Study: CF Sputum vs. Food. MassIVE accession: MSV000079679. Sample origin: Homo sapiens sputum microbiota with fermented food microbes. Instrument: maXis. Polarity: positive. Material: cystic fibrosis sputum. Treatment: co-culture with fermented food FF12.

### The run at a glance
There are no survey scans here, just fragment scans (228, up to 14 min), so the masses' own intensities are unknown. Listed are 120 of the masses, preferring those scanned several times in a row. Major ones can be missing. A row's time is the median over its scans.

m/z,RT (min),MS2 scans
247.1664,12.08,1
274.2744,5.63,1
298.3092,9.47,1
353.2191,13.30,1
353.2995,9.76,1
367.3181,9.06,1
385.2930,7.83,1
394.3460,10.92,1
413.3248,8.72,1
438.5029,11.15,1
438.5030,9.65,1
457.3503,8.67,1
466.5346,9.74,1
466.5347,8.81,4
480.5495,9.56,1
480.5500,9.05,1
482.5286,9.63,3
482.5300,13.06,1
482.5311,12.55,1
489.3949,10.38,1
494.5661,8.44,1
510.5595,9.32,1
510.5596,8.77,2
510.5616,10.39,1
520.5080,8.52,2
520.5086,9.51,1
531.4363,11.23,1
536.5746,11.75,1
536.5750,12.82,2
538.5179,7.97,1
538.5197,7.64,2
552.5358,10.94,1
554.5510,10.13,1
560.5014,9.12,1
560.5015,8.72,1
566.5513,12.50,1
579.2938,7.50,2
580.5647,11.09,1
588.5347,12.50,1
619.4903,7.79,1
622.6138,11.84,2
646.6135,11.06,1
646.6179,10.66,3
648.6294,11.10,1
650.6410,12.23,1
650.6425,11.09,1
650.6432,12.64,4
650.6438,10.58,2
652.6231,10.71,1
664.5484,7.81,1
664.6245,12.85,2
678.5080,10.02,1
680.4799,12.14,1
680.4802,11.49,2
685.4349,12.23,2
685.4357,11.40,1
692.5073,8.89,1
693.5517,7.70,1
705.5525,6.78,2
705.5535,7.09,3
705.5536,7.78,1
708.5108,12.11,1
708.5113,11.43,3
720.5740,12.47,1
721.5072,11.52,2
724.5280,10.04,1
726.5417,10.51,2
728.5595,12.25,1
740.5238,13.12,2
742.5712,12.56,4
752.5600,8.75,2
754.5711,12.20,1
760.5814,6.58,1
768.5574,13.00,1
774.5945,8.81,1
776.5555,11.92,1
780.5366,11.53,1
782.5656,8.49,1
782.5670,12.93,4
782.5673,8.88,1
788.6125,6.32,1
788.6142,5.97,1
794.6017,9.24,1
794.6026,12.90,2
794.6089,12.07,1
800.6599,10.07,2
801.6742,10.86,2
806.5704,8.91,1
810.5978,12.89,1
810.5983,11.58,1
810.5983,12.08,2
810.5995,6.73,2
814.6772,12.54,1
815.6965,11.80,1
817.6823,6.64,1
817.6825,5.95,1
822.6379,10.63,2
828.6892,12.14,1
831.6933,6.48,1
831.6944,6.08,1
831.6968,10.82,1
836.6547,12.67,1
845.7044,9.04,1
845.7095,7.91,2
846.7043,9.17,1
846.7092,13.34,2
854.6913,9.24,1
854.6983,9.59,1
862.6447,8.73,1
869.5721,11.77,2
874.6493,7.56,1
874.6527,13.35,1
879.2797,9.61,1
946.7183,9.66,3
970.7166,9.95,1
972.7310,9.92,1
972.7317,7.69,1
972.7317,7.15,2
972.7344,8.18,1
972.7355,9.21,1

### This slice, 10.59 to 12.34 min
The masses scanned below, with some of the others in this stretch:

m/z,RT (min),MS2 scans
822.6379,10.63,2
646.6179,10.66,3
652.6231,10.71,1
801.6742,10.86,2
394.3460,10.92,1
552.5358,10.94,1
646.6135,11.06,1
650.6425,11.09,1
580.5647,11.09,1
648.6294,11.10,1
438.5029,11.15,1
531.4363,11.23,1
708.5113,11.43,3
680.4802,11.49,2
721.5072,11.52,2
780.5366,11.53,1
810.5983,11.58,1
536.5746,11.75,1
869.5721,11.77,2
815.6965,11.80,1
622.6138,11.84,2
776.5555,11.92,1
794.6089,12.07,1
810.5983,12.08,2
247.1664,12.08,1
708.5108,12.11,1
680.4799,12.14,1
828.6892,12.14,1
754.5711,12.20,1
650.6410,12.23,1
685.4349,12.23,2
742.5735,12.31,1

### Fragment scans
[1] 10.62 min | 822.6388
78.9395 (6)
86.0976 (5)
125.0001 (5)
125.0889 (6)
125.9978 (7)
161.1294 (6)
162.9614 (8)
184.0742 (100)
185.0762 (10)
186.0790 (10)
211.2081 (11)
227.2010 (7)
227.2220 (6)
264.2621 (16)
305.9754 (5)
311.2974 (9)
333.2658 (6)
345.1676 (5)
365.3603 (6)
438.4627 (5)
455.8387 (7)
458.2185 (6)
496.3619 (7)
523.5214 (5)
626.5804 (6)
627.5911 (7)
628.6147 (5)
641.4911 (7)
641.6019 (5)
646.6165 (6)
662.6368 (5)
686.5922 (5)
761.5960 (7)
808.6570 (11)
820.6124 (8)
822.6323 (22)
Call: ether phosphatidylcholine; PC O-40:5; C48H88NO7P; [M+H]+.
Peak formulas, by exact mass:
125.0001 C2H6O4P+
227.2010 C14H27O2+
641.4911 C37H70O6P+ loss of C11H19NO
646.6165 C42H80NO3+ loss of C6H9O4P
822.6323 C48H89NO7P+ (precursor)

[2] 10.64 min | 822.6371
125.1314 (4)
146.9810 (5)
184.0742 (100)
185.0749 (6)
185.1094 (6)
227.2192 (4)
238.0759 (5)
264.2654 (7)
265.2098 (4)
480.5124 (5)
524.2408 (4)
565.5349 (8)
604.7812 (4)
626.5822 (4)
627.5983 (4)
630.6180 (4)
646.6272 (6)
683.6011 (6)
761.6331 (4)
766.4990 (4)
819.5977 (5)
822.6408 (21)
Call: Lipid PC O-40:5 (C48H88NO7P, [M+H]+); chains and positions are not fixed. Confidence 0.91.
Peak formulas, by exact mass:
480.5124 C32H66NO+
565.5349 C40H69O+
630.6180 C42H80NO2+ loss of C6H9O5P
683.6011 C45H79O4+ loss of C3H10NO3P
822.6408 C48H89NO7P+ (precursor)

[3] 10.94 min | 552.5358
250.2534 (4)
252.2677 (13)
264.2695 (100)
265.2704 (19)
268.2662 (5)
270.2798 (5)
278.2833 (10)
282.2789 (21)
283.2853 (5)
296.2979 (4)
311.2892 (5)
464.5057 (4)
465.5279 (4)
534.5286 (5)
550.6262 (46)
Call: [M+H]+ of Cer 18:1;O2/17:0, C35H69NO3 (rule-based lipid annotation).
Peak formulas, by exact mass:
250.2534 C17H32N+
252.2677 C17H34N+
270.2798 C17H36NO+
278.2833 C19H36N+
282.2789 C18H36NO+

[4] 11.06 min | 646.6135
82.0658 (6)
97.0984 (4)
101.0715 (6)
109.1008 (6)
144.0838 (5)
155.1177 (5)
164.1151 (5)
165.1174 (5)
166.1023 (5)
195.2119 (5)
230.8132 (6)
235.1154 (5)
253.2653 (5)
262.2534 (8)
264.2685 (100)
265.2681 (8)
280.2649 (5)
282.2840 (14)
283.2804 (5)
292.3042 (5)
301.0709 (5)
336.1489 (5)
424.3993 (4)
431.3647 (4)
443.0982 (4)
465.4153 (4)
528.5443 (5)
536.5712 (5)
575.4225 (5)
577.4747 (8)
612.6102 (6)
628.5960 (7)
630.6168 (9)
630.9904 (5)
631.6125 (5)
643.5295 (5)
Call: Ion C42H80NO3+, likely [M+H]+ of C42H79NO3; structure open. Confidence 0.90.
Peak formulas, by exact mass:
82.0658 C5H8N+
109.1008 C8H13+
195.2119 C14H27+
262.2534 C18H32N+
280.2649 C18H34NO+

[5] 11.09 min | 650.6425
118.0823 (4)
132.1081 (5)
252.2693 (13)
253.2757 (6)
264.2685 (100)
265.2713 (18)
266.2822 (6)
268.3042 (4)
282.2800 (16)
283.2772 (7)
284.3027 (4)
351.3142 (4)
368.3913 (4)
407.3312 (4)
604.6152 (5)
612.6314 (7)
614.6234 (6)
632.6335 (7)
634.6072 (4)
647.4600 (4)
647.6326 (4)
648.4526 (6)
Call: ceramide; Cer 18:1;O2/24:0; C42H83NO3; [M+H]+.
Peak formulas, by exact mass:
252.2693 C17H34N+
282.2800 C18H36NO+
612.6314 C39H82NO3+ loss of C3H2
614.6234 C42H80NO+ loss of 2 H2O
632.6335 C42H82NO2+ loss of H2O

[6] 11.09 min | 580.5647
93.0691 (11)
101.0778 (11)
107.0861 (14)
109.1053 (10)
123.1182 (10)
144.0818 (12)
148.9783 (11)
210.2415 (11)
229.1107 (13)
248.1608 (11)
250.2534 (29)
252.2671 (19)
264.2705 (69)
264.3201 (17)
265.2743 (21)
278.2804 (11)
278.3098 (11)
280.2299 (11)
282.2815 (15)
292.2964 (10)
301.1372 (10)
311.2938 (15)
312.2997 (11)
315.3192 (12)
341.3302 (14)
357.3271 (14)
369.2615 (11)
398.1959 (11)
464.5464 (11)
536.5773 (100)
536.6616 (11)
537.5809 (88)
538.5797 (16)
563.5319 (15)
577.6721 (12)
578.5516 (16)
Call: ceramide; Cer 37:1;O2; C37H73NO3; [M+H]+.
Peak formulas, by exact mass:
93.0691 C7H9+
107.0861 C8H11+
250.2534 C17H32N+
311.2938 C20H39O2+
536.5773 C36H74NO+ loss of CO2

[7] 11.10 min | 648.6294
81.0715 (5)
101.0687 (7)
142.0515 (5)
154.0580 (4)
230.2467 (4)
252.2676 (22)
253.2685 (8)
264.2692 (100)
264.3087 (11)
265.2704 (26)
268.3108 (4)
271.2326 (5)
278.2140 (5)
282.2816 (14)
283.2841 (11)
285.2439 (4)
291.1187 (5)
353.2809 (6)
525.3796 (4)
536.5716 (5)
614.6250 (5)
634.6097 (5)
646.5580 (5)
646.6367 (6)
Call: Level 3: Cer 18:1;O2/24:1 | C42H81NO3 | [M+H]+. Double-bond positions are not determined.
Peak formulas, by exact mass:
285.2439 C17H33O3+

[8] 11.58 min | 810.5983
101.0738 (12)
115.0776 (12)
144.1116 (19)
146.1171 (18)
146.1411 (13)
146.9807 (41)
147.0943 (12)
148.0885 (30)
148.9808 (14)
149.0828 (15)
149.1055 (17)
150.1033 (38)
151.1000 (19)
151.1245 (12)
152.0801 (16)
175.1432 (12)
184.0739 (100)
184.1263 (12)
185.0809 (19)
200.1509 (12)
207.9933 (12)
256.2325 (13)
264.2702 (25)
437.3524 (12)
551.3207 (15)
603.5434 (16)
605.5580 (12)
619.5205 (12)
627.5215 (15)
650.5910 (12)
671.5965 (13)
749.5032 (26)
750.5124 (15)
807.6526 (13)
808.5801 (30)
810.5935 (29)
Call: Tentative composition C46H85NO8P+. Confidence 0.65. Class: Glycerophospholipids.
Peak formulas, by exact mass:
146.1171 C7H16NO2+
149.0828 C9H11NO+•
150.1033 C10H14O+•
151.1000 C9H13NO+•
185.0809 C9H13O4+
207.9933 C9H5O4P+•
437.3524 C26H47NO4+•
619.5205 C39H72O3P+ loss of C7H13NO5
650.5910 C44H76NO2+
671.5965 C44H79O4+ loss of C2H6NO4P
810.5935 C46H85NO8P+ (precursor)

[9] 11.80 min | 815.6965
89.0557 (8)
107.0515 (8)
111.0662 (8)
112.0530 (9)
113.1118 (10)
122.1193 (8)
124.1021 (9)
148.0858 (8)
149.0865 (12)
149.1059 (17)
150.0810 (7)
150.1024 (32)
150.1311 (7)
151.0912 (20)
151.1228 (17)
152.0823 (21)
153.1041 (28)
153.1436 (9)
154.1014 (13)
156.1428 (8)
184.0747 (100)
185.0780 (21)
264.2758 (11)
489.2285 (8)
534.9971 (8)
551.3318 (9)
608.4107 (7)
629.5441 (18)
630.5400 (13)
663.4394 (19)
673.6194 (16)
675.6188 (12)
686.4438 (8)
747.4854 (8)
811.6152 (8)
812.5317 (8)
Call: Lipid: SM 42:1;O2 (C47H95N2O6P, [M+H]+).
Peak formulas, by exact mass:
151.1228 C9H15N2+

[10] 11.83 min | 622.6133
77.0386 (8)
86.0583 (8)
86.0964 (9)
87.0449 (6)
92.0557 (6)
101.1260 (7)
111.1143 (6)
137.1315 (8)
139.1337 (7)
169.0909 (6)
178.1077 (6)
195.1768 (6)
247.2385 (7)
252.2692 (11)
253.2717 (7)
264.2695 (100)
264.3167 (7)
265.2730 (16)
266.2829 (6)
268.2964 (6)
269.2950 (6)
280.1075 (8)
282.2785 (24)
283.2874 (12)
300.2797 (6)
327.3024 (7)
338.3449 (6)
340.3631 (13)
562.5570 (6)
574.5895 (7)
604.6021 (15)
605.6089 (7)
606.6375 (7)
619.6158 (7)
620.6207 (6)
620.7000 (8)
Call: [M+H]+ of Cer 18:1;O2/22:0, C40H79NO3 (rule-based lipid annotation).
Peak formulas, by exact mass:
77.0386 C6H5+
87.0449 C4H7O2+
252.2692 C17H34N+
282.2785 C18H36NO+
562.5570 C37H72NO2+ loss of C3H8O
604.6021 C40H78NO2+ loss of H2O

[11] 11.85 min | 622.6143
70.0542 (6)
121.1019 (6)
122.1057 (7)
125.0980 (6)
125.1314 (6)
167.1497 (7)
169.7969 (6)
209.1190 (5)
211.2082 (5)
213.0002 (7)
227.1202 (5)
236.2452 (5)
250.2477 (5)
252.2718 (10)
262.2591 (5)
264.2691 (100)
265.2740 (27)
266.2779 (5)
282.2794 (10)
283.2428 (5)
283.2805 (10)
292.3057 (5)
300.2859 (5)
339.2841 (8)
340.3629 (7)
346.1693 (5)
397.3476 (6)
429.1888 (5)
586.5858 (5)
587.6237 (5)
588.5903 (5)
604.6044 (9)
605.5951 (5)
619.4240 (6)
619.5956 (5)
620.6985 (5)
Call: Fragments are those of a ceramide. Mass fits Cer 18:1;O2/22:0, C40H79NO3, as [M+H]+.
Peak formulas, by exact mass:
121.1019 C9H13+
282.2794 C18H36NO+
283.2428 C21H31+
604.6044 C40H78NO2+ loss of H2O

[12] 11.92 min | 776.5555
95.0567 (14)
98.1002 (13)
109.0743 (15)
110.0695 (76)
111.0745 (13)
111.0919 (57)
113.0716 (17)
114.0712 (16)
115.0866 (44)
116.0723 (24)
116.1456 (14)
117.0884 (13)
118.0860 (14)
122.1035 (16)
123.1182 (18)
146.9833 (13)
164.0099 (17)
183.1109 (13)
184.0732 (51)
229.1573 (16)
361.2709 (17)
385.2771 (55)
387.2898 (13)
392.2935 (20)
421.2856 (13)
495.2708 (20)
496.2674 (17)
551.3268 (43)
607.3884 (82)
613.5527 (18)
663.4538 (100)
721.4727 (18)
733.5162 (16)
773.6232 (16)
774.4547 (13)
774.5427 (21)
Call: Small ions: 118.0860 C5H12NO2+, 115.0866 C5H11N2O+, 113.0716 C5H9N2O+, 111.0919 C6H11N2+. No confident formula. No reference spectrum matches.

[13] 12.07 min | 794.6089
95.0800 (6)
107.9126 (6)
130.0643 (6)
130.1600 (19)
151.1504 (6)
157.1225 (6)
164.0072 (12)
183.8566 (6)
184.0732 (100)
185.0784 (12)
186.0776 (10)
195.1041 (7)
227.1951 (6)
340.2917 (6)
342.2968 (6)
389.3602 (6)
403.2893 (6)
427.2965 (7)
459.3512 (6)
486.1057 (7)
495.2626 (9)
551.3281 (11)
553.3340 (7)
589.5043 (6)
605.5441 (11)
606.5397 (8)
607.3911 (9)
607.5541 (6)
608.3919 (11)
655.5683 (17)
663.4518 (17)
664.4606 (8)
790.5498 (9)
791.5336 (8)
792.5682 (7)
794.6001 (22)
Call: ether phosphatidylcholine; PC O-38:5; C46H84NO7P; [M+H]+.
Peak formulas, by exact mass:
130.1600 C8H20N+
157.1225 C9H17O2+
427.2965 C24H44O4P+
655.5683 C43H75O4+ loss of C3H10NO3P
794.6001 C46H85NO7P+ (precursor)

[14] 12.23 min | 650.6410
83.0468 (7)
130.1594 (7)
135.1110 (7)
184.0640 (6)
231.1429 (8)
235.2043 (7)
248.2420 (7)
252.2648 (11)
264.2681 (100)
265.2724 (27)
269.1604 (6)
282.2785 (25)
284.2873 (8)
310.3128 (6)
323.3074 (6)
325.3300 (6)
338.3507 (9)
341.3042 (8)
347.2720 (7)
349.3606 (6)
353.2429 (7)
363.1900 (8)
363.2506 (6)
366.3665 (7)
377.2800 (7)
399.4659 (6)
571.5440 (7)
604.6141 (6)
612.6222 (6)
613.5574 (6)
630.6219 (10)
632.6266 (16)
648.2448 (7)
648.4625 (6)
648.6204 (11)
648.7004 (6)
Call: Lipid: Cer 18:1;O2/24:0 (C42H83NO3, [M+H]+).
Peak formulas, by exact mass:
130.1594 C8H20N+
282.2785 C18H36NO+
341.3042 C21H41O3+

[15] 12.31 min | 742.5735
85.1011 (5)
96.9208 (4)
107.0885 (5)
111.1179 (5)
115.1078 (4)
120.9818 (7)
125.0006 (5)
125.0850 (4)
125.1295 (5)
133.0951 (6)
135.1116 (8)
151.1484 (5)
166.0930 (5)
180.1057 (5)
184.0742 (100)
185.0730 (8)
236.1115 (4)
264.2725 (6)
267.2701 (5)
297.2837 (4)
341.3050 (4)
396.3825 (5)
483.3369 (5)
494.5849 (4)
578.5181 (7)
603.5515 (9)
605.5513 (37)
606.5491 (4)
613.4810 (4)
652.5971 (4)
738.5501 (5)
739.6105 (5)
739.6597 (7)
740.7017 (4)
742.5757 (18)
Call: Lipid: PC O-34:3 (C42H80NO7P, [M+H]+).
Peak formulas, by exact mass:
85.1011 C6H13+
111.1179 C8H15+
125.0006 C2H6O4P+
151.1484 C11H19+
267.2701 C18H35O+
341.3050 C21H41O3+
396.3825 C25H50NO2+
578.5181 C36H68NO4+ loss of C6H13O3P
605.5513 C39H73O4+ loss of C3H8NO3P
606.5491 C38H72NO4+ loss of C4H9O3P
742.5757 C42H81NO7P+ (precursor)

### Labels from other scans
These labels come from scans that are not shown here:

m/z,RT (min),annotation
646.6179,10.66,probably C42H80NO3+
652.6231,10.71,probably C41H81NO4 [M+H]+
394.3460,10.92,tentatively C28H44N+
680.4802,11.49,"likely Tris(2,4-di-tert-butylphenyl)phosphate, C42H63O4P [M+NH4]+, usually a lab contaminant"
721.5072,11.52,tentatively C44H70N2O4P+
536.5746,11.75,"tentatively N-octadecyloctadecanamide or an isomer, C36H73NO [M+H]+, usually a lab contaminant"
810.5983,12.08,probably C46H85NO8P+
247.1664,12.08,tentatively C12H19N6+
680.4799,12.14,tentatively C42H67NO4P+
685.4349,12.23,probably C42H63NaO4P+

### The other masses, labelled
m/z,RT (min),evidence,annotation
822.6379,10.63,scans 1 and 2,"PC O-40:5, C48H88NO7P [M+H]+"
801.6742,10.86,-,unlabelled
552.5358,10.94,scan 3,"Cer 18:1;O2/17:0, C35H69NO3 [M+H]+"
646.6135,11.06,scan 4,probably C42H79NO3 [M+H]+
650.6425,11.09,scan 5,"Cer 18:1;O2/24:0, C42H83NO3 [M+H]+"
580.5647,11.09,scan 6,"Cer 37:1;O2, C37H73NO3 [M+H]+"
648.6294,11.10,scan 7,"Cer 18:1;O2/24:1, C42H81NO3 [M+H]+"
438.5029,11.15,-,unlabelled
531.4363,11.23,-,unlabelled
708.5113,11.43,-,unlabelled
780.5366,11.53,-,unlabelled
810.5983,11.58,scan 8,tentatively C46H85NO8P+
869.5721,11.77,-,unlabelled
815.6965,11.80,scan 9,"SM 42:1;O2, C47H95N2O6P [M+H]+"
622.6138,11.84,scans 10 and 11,"Cer 18:1;O2/22:0, C40H79NO3 [M+H]+"
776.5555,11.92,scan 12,unlabelled
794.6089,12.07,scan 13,"PC O-38:5, C46H84NO7P [M+H]+"
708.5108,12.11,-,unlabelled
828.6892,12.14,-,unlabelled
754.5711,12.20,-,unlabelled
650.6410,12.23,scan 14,"Cer 18:1;O2/24:0, C42H83NO3 [M+H]+"
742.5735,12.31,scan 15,"PC O-34:3, C42H80NO7P [M+H]+"